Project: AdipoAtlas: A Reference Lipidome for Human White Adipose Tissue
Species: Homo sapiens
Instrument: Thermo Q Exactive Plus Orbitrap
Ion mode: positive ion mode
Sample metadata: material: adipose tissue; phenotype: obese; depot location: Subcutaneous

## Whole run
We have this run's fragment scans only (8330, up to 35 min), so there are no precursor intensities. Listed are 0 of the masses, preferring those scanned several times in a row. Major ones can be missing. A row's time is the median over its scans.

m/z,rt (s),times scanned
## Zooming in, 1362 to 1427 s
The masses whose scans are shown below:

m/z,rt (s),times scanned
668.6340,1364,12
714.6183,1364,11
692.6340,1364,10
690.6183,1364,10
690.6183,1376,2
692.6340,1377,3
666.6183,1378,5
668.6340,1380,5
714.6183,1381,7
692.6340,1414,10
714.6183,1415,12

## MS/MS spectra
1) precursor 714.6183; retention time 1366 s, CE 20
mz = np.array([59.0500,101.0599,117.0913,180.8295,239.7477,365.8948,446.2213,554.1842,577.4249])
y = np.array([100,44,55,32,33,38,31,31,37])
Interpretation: Best ion formula, uncertain: C47H81NNaO2+. Another ion of the same compound would help confirm this. Some main peaks are unassigned, so the spectrum may be mixed.

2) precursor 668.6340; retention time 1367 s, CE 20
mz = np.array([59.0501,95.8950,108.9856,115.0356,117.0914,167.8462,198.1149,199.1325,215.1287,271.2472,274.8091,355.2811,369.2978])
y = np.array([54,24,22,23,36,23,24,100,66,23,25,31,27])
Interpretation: Best ion formula, uncertain: C45H82NO2+. Some main peaks are unassigned, so the spectrum may be mixed.

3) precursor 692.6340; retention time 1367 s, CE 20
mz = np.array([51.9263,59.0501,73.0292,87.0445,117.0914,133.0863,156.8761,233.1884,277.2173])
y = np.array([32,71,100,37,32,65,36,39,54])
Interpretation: Likely formula C47H78O2 ([M+NH4]+, ion C47H82NO2+).
Peaks: m/z 277.2173 C18H29O2+; m/z 233.1884 C16H25O+; m/z 117.0914 C6H13O2+; m/z 87.0445 C4H7O2+; m/z 73.0292 C3H5O2+; m/z 59.0501 C3H7O+

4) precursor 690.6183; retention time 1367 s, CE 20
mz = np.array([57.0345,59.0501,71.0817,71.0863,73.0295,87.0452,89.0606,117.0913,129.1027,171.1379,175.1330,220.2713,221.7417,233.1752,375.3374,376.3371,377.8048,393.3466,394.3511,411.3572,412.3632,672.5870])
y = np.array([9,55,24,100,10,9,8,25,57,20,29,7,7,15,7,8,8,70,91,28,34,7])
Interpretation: Best ion formula, uncertain: C45H81NNaO2+. Another ion of the same compound would help confirm this.
Peaks: m/z 411.3572 C27H48NaO+; m/z 171.1379 C10H19O2+; m/z 117.0913 C6H13O2+; m/z 87.0452 C4H7O2+; m/z 73.0295 C3H5O2+; m/z 71.0863 C5H11+; m/z 59.0501 C3H7O+; m/z 57.0345 C3H5O+

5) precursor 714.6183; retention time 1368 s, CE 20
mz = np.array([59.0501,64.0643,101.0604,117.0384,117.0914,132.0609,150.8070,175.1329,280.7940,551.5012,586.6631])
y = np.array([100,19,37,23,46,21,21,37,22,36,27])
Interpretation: Best ion formula, uncertain: C47H81NNaO2+. Another ion of the same compound would help confirm this.
Peaks: m/z 117.0914 C6H13O2+; m/z 101.0604 C5H9O2+; m/z 59.0501 C3H7O+

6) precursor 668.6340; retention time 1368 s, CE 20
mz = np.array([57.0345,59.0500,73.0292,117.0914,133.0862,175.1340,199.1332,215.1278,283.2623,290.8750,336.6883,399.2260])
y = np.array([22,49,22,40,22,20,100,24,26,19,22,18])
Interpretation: Best ion formula, uncertain: C45H82NO2+. This scan alone may not settle the call. Some main peaks are unassigned, so the spectrum may be mixed.

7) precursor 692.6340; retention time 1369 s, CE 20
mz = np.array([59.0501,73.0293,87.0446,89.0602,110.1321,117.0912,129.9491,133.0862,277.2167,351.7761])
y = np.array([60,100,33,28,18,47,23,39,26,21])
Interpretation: Best ion formula, uncertain: C47H82NO2+.
Chance of each structure for C47H78O2 [M+NH4]+: 6% CCCCCC=CCC=CCC=CCCCCC(=O)OC1CCC2(C)C(=CCC3C2CCC2(C)C(C(C)CCC(CC)C(C)C)CCC32)C1; 5% CCCCCC=CCC=CCC=CCC=CCCCC(=O)OC1CCC2(C)C(CCC3C2CCC2(C)C(C(C)CCCC(C)C)CCC32)C1; 89% not listed
Peaks: m/z 277.2167 C18H29O2+; m/z 117.0912 C6H13O2+; m/z 87.0446 C4H7O2+; m/z 73.0293 C3H5O2+; m/z 59.0501 C3H7O+

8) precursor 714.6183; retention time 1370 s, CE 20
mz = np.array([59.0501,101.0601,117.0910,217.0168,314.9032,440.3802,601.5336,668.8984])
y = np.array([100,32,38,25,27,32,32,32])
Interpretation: Best ion formula, uncertain: C47H81NNaO2+. Another ion of the same compound would help confirm this.
Peaks: m/z 117.0910 C6H13O2+; m/z 101.0601 C5H9O2+; m/z 59.0501 C3H7O+

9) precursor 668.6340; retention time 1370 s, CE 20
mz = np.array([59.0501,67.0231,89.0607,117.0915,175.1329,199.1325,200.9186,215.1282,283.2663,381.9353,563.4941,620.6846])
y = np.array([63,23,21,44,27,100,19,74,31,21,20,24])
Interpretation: Best ion formula, uncertain: C45H82NO2+. This scan alone may not settle the call. Some main peaks are unassigned, so the spectrum may be mixed.

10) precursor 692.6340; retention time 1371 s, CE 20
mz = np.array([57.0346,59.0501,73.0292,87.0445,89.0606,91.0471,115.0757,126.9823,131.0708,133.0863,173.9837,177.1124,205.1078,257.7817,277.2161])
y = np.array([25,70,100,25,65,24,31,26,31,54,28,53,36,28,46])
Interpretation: Best ion formula, uncertain: C47H82NO2+.
Peaks: m/z 277.2161 C18H29O2+; m/z 115.0757 C6H11O2+; m/z 87.0445 C4H7O2+; m/z 73.0292 C3H5O2+; m/z 59.0501 C3H7O+; m/z 57.0346 C3H5O+

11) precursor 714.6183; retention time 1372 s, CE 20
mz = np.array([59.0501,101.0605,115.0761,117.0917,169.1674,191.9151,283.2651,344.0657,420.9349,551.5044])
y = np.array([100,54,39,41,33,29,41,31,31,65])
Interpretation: Best ion formula, uncertain: C47H81NNaO2+. Another ion of the same compound would help confirm this.
Peaks: m/z 283.2651 C18H35O2+; m/z 117.0917 C6H13O2+; m/z 115.0761 C6H11O2+; m/z 101.0605 C5H9O2+; m/z 59.0501 C3H7O+

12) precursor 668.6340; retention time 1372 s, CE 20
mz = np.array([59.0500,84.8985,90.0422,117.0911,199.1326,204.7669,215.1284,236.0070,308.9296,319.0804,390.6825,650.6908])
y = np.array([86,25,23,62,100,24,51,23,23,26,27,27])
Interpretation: Best ion formula, uncertain: C45H82NO2+. This scan alone may not settle the call. Some main peaks are unassigned, so the spectrum may be mixed.

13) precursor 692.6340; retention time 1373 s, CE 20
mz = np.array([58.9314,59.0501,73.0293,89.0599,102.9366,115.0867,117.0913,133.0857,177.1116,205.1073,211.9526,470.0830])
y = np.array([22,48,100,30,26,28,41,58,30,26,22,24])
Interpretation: Best ion formula, uncertain: C47H82NO2+. This scan alone may not settle the call.

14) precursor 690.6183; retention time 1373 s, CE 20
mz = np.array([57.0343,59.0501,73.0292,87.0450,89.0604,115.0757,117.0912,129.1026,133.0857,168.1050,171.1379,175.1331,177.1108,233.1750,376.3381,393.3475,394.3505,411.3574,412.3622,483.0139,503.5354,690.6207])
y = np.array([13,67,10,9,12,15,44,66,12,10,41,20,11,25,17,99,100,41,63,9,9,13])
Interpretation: Best ion formula, uncertain: C45H81NNaO2+. Another ion of the same compound would help confirm this.
Peaks: m/z 690.6207 C45H81NNaO2+ (precursor); m/z 411.3574 C27H48NaO+; m/z 394.3505 C28H44N+; m/z 171.1379 C10H19O2+; m/z 117.0912 C6H13O2+; m/z 115.0757 C6H11O2+; m/z 87.0450 C4H7O2+; m/z 73.0292 C3H5O2+; m/z 59.0501 C3H7O+; m/z 57.0343 C3H5O+

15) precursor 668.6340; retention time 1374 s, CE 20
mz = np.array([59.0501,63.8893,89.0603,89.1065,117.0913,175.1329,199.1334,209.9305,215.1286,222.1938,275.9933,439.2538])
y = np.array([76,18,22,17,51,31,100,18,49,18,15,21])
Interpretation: Best ion formula, uncertain: C45H82NO2+. This scan alone may not settle the call. Some main peaks are unassigned, so the spectrum may be mixed.

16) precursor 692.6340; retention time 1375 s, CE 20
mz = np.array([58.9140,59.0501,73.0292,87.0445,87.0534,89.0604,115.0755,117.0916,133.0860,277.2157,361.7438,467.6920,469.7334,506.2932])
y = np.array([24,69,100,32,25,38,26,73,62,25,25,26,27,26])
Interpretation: Best ion formula, uncertain: C47H82NO2+.
Chance of each structure for C47H78O2 [M+NH4]+: 6% CCCCCC=CCC=CCC=CCCCCC(=O)OC1CCC2(C)C(=CCC3C2CCC2(C)C(C(C)CCC(CC)C(C)C)CCC32)C1; 5% CCCCCC=CCC=CCC=CCC=CCCCC(=O)OC1CCC2(C)C(CCC3C2CCC2(C)C(C(C)CCCC(C)C)CCC32)C1; 89% not listed
Peaks: m/z 277.2157 C18H29O2+; m/z 117.0916 C6H13O2+; m/z 115.0755 C6H11O2+; m/z 87.0445 C4H7O2+; m/z 73.0292 C3H5O2+; m/z 59.0501 C3H7O+

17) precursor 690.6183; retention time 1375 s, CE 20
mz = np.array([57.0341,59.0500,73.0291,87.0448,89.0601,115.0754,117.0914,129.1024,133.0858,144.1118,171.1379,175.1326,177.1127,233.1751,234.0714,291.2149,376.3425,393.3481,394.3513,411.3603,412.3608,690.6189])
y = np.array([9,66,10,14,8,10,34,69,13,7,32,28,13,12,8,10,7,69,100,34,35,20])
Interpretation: Best ion formula, uncertain: C45H81NNaO2+. Another ion of the same compound would help confirm this.
Peaks: m/z 690.6189 C45H81NNaO2+ (precursor); m/z 412.3608 C28H46NO+; m/z 171.1379 C10H19O2+; m/z 117.0914 C6H13O2+; m/z 115.0754 C6H11O2+; m/z 87.0448 C4H7O2+; m/z 73.0291 C3H5O2+; m/z 59.0500 C3H7O+; m/z 57.0341 C3H5O+

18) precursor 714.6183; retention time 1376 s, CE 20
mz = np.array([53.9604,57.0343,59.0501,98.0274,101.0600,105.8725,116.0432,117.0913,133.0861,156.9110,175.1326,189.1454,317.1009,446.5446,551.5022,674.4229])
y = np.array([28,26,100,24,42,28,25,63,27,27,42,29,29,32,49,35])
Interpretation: Best ion formula, uncertain: C47H81NNaO2+. Another ion of the same compound would help confirm this.
Peaks: m/z 117.0913 C6H13O2+; m/z 101.0600 C5H9O2+; m/z 59.0501 C3H7O+; m/z 57.0343 C3H5O+

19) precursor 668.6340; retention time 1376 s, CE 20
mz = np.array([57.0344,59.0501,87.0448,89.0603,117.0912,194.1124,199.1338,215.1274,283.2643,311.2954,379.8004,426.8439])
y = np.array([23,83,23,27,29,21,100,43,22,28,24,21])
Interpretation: Best ion formula, uncertain: C45H82NO2+. This scan alone may not settle the call.
Peaks: m/z 311.2954 C20H39O2+; m/z 283.2643 C18H35O2+; m/z 117.0912 C6H13O2+; m/z 87.0448 C4H7O2+; m/z 59.0501 C3H7O+; m/z 57.0344 C3H5O+

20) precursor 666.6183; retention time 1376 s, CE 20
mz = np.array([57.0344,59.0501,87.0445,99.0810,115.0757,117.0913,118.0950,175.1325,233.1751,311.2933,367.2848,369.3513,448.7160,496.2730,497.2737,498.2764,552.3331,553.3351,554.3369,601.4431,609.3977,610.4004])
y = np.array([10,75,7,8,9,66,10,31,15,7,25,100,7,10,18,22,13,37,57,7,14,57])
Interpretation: Composition C45H80NO2+; not identified further. This scan alone may not settle the call.

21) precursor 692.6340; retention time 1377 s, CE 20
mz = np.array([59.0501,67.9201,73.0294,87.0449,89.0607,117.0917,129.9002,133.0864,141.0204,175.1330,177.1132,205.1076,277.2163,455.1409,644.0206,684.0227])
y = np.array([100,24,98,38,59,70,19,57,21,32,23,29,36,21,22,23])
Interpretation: Best ion formula, uncertain: C47H82NO2+.
Peaks: m/z 277.2163 C18H29O2+; m/z 117.0917 C6H13O2+; m/z 87.0449 C4H7O2+; m/z 73.0294 C3H5O2+; m/z 59.0501 C3H7O+

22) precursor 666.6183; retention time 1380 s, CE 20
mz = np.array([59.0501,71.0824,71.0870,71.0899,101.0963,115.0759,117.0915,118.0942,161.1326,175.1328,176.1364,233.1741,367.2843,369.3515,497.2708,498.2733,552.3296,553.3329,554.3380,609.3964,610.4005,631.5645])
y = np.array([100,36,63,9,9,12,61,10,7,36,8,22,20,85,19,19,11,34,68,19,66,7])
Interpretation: Composition C45H80NO2+; not identified further. Class: Steroids and steroid derivatives. This scan alone may not settle the call.
Peaks: m/z 369.3515 C27H45+; m/z 161.1326 C12H17+; m/z 117.0915 C6H13O2+; m/z 115.0759 C6H11O2+; m/z 101.0963 C6H13O+; m/z 71.0870 C5H11+; m/z 59.0501 C3H7O+

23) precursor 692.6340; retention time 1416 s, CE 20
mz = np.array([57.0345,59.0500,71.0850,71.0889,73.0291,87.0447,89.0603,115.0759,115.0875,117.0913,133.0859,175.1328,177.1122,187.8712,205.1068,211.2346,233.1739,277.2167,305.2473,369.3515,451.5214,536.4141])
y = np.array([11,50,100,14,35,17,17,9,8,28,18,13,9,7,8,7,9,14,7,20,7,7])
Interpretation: Best ion formula, uncertain: C47H82NO2+.
Peaks: m/z 451.5214 C32H67+; m/z 369.3515 C27H45+; m/z 305.2473 C20H33O2+; m/z 277.2167 C18H29O2+; m/z 117.0913 C6H13O2+; m/z 115.0759 C6H11O2+; m/z 87.0447 C4H7O2+; m/z 73.0291 C3H5O2+; m/z 71.0850 C5H11+; m/z 59.0500 C3H7O+; m/z 57.0345 C3H5O+

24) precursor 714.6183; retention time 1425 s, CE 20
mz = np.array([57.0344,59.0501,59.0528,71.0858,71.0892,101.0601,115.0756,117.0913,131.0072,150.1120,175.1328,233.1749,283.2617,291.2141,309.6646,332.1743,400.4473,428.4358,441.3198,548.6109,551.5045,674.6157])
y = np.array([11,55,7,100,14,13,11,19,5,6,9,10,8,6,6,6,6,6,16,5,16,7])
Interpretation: Best ion formula, uncertain: C47H81NNaO2+. Another ion of the same compound would help confirm this.
Peaks: m/z 283.2617 C18H35O2+; m/z 117.0913 C6H13O2+; m/z 115.0756 C6H11O2+; m/z 101.0601 C5H9O2+; m/z 71.0858 C5H11+; m/z 59.0501 C3H7O+; m/z 57.0344 C3H5O+

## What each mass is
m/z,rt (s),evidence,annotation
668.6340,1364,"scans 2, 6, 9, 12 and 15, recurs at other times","tentatively C45H82NO2+ (the spectrum may be mixed) (perhaps background, or a peak's tail)"
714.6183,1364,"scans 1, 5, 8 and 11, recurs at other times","tentatively C47H81NNaO2+ (the spectrum may be mixed) (perhaps background, or a peak's tail)"
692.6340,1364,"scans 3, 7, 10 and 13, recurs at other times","probably C47H78O2 [M+NH4]+ (perhaps background, or a peak's tail)"
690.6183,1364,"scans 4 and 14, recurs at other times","tentatively C45H81NNaO2+ (perhaps background, or a peak's tail)"
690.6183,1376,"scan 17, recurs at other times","tentatively C45H81NNaO2+ (perhaps background, or a peak's tail)"
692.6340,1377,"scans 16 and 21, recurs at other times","tentatively C47H82NO2+ (perhaps background, or a peak's tail)"
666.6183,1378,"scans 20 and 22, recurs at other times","probably C45H80NO2+ (perhaps background, or a peak's tail)"
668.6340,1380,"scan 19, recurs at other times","tentatively C45H82NO2+ (perhaps background, or a peak's tail)"
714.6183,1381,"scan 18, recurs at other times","tentatively C47H81NNaO2+ (perhaps background, or a peak's tail)"
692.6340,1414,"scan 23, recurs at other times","tentatively C47H82NO2+ (perhaps background, or a peak's tail)"
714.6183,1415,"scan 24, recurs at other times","tentatively C47H81NNaO2+ (perhaps background, or a peak's tail)"